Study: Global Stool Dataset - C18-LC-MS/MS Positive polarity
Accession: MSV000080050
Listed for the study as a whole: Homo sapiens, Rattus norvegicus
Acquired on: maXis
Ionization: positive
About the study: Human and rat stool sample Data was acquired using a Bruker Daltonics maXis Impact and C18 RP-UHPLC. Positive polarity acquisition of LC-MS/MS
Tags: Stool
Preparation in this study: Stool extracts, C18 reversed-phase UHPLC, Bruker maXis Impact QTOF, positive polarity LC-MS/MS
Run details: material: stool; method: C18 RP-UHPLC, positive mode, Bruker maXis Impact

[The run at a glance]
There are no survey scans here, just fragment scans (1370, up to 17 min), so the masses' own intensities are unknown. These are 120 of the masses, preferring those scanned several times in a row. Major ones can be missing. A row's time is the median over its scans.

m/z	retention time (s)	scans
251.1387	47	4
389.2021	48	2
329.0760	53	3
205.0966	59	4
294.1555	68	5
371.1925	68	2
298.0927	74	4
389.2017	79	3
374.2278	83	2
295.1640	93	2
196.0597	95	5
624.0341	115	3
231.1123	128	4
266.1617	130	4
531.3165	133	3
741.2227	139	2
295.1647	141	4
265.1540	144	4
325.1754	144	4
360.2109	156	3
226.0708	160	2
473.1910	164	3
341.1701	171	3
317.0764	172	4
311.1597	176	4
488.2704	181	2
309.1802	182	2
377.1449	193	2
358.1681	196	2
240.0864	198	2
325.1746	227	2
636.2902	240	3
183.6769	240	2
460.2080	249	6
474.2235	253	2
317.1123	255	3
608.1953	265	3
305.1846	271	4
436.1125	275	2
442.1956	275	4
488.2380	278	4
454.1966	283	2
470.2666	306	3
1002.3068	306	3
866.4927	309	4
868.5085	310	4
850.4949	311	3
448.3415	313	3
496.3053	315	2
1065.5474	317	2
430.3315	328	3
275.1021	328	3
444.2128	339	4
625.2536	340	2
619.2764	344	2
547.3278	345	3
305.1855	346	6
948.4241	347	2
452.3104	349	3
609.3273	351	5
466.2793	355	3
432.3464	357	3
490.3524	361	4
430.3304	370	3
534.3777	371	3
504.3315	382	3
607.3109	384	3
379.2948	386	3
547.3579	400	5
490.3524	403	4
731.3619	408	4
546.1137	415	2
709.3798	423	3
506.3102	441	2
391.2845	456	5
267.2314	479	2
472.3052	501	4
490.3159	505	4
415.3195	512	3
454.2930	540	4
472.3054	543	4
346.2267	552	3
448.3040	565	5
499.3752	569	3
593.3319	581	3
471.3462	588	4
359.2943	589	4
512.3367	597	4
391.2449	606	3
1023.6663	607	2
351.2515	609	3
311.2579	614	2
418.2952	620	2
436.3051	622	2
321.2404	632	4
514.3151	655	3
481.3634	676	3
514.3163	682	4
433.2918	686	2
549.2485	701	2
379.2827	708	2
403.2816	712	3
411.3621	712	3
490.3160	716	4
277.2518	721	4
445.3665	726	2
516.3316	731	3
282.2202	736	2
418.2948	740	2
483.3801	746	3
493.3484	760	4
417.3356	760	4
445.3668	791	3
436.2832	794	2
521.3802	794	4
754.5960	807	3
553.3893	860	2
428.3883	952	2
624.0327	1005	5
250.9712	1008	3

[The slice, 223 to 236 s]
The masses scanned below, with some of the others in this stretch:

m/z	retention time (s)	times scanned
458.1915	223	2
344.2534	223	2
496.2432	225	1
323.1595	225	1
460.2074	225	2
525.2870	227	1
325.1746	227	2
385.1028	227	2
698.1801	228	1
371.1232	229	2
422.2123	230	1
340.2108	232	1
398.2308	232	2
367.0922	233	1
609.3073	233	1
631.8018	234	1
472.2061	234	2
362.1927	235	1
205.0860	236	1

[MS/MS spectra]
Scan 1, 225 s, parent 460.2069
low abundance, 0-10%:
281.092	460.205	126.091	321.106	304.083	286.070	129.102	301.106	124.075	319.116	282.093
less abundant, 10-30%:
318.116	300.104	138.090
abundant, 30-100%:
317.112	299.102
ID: Tentative composition C23H30N3O7+.
Peak formulas, by exact mass: 460.205 = precursor; 317.112 = C16H17N2O5+; 299.102 = C16H15N2O4+; 281.092 = C16H13N2O3+; 138.090 = C8H12NO+; 126.091 = C7H12NO+

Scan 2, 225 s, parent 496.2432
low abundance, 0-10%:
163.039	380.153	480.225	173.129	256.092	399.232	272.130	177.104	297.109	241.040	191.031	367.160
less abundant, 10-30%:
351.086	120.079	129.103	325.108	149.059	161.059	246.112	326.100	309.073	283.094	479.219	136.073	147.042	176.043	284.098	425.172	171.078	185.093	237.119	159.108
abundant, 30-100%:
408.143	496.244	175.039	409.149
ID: Tentative composition C27H34N3O6+.
Peak formulas, by exact mass: 496.244 = precursor; 479.219 = C27H31N2O6+ (NH3 lost); 408.143 = C23H22NO6+ (C4H12N2 lost); 351.086 = C20H15O6+; 326.100 = C18H16NO5+; 325.108 = C19H17O5+; 284.098 = C12H16N2O6+•; 283.094 = C15H13N3O3+•; 256.092 = C10H14N3O5+; 246.112 = C14H16NO3+; 175.039 = C10H7O3+; 173.129 = C8H17N2O2+; 171.078 = C10H9N3+•; 163.039 = C9H7O3+; 161.059 = C10H9O2+; 149.059 = C9H9O2+; 147.042 = C7H5N3O+•; 120.079 = C8H10N+

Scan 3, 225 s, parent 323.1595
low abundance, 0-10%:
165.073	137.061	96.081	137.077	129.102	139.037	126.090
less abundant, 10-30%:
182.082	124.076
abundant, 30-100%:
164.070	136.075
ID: Tentative composition C16H23N2O5+.
Peak formulas, by exact mass: 182.082 = C9H12NO3+; 164.070 = C9H10NO2+; 136.075 = C8H10NO+; 124.076 = C7H10NO+

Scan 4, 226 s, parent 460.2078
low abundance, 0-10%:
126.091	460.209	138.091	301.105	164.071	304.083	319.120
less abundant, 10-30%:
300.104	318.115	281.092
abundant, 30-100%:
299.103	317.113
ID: Tentative composition C23H30N3O7+.
Peak formulas, by exact mass: 460.209 = precursor; 317.113 = C16H17N2O5+; 299.103 = C16H15N2O4+; 281.092 = C16H13N2O3+; 138.091 = C8H12NO+; 126.091 = C7H12NO+

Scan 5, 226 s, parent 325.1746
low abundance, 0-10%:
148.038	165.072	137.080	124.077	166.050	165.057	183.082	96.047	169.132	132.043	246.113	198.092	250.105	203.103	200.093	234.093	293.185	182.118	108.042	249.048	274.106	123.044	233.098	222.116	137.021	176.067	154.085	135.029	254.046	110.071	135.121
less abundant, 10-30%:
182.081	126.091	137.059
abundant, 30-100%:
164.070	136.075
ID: Tentative composition C16H25N2O5+. The call may need more than this one scan.
Peak formulas, by exact mass: 182.081 = C9H12NO3+; 166.050 = C8H8NO3+; 164.070 = C9H10NO2+; 148.038 = C8H6NO2+; 137.059 = C8H9O2+; 136.075 = C8H10NO+; 126.091 = C7H12NO+

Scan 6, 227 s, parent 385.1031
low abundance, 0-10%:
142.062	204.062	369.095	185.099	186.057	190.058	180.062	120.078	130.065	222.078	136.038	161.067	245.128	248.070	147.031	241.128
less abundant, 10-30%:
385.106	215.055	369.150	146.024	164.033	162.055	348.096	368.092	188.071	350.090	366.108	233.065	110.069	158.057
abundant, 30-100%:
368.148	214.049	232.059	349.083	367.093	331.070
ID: Tentative composition C19H17N2O7+.
Peak formulas, by exact mass: 385.106 = precursor; 367.093 = C19H15N2O6+ (H2O lost); 350.090 = C19H14N2O5+•; 331.070 = C19H11N2O4+ (3 H2O lost); 248.070 = C16H10NO2+; 232.059 = C12H10NO4+; 214.049 = C12H8NO3+; 164.033 = C8H6NO3+; 162.055 = C9H8NO2+; 130.065 = C9H8N+

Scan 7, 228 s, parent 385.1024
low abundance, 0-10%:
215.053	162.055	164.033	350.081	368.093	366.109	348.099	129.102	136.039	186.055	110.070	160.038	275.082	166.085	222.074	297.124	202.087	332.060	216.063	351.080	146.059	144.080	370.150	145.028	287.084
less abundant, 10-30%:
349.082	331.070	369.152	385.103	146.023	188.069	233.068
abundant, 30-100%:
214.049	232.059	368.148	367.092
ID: Tentative composition C19H17N2O7+.
Peak formulas, by exact mass: 385.103 = precursor; 367.092 = C19H15N2O6+ (H2O lost); 349.082 = C19H13N2O5+ (2 H2O lost); 331.070 = C19H11N2O4+ (3 H2O lost); 275.082 = C17H11N2O2+; 233.068 = C12H11NO4+•; 232.059 = C12H10NO4+; 222.074 = C11H12NO4+; 214.049 = C12H8NO3+; 188.069 = C11H10NO2+; 186.055 = C11H8NO2+; 166.085 = C9H12NO2+; 164.033 = C8H6NO3+; 162.055 = C9H8NO2+; 160.038 = C9H6NO2+; 146.059 = C9H8NO+; 136.039 = C7H6NO2+

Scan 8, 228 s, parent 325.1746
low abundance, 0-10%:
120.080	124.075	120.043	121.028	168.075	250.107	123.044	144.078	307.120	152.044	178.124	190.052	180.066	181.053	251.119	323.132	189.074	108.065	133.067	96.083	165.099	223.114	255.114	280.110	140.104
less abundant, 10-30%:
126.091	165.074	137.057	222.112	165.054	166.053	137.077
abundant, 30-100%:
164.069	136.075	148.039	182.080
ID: Tentative composition C16H25N2O5+. The call may need more than this one scan.
Peak formulas, by exact mass: 250.107 = C13H16NO4+ (C3H9NO lost); 222.112 = C12H16NO3+; 182.080 = C9H12NO3+; 166.053 = C11H6N2+•; 165.054 = C9H9O3+; 164.069 = C9H10NO2+; 148.039 = C8H6NO2+; 136.075 = C8H10NO+; 126.091 = C7H12NO+; 124.075 = C7H10NO+; 123.044 = C7H7O2+; 121.028 = C7H5O2+; 120.080 = C8H10N+; 120.043 = C7H6NO+; 108.065 = C3H10NO3+

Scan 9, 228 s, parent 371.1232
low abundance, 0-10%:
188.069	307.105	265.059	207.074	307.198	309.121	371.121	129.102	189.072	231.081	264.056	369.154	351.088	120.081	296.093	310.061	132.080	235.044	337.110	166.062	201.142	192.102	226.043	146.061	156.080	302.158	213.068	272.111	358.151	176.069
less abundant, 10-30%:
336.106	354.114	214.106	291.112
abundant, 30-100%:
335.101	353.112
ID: Ion formula C19H19N2O6+; adduct and structure open.
Peak formulas, by exact mass: 371.121 = precursor; 353.112 = C19H17N2O5+ (H2O lost); 335.101 = C19H15N2O4+ (2 H2O lost); 307.105 = C18H15N2O3+ (CH2O2 + H2O lost); 291.112 = C18H15N2O2+ (CH4O4 lost); 265.059 = C15H9N2O3+; 188.069 = C11H10NO2+

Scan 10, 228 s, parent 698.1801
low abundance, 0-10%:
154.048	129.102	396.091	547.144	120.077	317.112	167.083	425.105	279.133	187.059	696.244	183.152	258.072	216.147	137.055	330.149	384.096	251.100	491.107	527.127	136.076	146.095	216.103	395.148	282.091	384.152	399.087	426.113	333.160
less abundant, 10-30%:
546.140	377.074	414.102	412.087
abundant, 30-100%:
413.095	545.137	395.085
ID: Fragments with one fitting formula: 146.095 C10H12N+, 136.076 C8H10NO+. No formula scored well. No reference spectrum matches.

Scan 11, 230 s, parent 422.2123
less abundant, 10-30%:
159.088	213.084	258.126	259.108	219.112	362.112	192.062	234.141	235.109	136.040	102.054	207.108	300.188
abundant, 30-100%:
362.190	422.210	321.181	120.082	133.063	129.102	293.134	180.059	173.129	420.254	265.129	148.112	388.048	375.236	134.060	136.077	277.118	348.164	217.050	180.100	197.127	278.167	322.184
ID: Mass differences fit C2H4O2 to 362.190. Fragments with one fitting formula: 148.112 C10H14N+, 129.102 C6H13N2O+. No formula scored well. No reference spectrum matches.

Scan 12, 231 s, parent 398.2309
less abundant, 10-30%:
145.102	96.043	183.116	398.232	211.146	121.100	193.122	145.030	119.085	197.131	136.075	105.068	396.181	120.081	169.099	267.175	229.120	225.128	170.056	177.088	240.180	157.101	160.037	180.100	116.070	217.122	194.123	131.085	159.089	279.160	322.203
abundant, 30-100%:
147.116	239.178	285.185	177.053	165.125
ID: Tentative composition C24H32NO4+. This scan alone may not settle the call.
Peak formulas, by exact mass: 398.232 = precursor; 285.185 = C19H25O2+; 279.160 = C16H23O4+; 267.175 = C19H23O+; 239.178 = C18H23+; 225.128 = C16H17O+; 217.122 = C14H17O2+; 211.146 = C16H19+; 197.131 = C15H17+; 193.122 = C12H17O2+; 183.116 = C14H15+; 180.100 = C10H14NO2+; 177.053 = C10H9O3+; 170.056 = C8H10O4+•; 157.101 = C12H13+; 147.116 = C11H15+; 136.075 = C8H10NO+; 131.085 = C10H11+; 121.100 = C9H13+; 120.081 = C8H10N+; 119.085 = C9H11+; 116.070 = C5H10NO2+; 96.043 = C5H6NO+

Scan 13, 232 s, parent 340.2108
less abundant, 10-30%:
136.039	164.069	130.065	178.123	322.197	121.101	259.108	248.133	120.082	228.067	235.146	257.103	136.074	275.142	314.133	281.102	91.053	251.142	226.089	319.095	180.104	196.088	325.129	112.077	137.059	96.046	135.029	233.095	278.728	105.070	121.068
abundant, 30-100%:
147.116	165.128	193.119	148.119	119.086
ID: Tentative composition C18H30NO5+.

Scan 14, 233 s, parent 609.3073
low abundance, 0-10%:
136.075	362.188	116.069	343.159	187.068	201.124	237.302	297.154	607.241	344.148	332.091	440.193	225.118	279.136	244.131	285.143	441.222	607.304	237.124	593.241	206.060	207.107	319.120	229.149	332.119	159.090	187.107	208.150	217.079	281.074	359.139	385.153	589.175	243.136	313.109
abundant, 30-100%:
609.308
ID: Tentative composition C26H50NaO14+. Another ion of the same compound would help confirm this.

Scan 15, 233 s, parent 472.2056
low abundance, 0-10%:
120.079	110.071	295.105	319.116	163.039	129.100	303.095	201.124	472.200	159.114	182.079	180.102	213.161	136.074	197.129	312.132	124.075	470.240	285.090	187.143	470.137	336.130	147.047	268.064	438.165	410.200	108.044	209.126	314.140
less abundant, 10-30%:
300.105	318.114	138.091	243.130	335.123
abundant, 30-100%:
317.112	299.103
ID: Tentative composition C24H30N3O7+.
Peak formulas, by exact mass: 335.123 = C16H19N2O6+; 317.112 = C16H17N2O5+; 312.132 = C17H18N3O3+; 303.095 = C15H15N2O5+; 299.103 = C16H15N2O4+; 295.105 = C17H15N2O3+; 197.129 = C10H17N2O2+; 187.143 = C9H19N2O2+; 180.102 = C10H14NO2+; 163.039 = C9H7O3+; 138.091 = C8H12NO+; 124.075 = C7H10NO+; 120.079 = C8H10N+; 110.071 = C5H8N3+

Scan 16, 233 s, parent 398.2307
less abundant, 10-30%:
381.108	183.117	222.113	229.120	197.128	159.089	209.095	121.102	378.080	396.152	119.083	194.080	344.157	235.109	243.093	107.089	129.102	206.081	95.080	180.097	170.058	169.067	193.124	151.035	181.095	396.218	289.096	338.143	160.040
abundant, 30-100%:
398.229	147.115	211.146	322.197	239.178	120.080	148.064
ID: Tentative composition C24H32NO4+. This scan alone may not settle the call. Much of the strong signal is not assigned to this ion.

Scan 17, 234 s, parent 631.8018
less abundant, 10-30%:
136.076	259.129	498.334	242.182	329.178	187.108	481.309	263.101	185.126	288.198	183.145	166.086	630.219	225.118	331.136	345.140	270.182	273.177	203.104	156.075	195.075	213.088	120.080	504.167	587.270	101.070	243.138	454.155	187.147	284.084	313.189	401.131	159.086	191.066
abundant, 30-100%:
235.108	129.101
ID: Fragments with one fitting formula: 136.076 C8H10NO+, 120.080 C8H10N+, 101.070 C4H9N2O+. No formula scored well. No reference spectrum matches.

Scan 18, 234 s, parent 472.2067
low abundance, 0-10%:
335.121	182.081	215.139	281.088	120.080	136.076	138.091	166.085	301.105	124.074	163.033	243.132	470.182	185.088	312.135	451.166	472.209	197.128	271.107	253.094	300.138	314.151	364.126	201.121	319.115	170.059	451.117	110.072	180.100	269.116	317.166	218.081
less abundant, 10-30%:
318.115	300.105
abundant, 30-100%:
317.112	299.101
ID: Tentative composition C24H30N3O7+.
Peak formulas, by exact mass: 472.209 = precursor; 335.121 = C16H19N2O6+; 317.112 = C16H17N2O5+; 299.101 = C16H15N2O4+; 243.132 = C11H19N2O4+; 215.139 = C10H19N2O3+; 182.081 = C9H12NO3+; 166.085 = C9H12NO2+; 138.091 = C8H12NO+; 136.076 = C8H10NO+; 120.080 = C8H10N+

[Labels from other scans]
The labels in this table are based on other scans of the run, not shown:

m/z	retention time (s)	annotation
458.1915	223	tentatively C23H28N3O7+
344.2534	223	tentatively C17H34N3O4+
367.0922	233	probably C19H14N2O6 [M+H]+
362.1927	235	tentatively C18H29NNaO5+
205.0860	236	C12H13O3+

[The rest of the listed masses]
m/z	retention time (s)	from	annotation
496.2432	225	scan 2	tentatively C27H34N3O6+
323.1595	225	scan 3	tentatively C16H23N2O5+
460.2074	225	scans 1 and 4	tentatively C23H30N3O7+
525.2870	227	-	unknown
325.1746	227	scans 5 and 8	tentatively C16H25N2O5+
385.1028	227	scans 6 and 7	tentatively C19H17N2O7+
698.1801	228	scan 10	unknown
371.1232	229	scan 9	C19H19N2O6+
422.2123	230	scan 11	unknown
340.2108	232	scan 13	tentatively C18H30NO5+
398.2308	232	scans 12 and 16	tentatively C24H32NO4+
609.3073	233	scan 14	tentatively C26H50NaO14+, in a PEG-type series, so probably a contaminant
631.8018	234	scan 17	unknown
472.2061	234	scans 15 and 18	tentatively C24H30N3O7+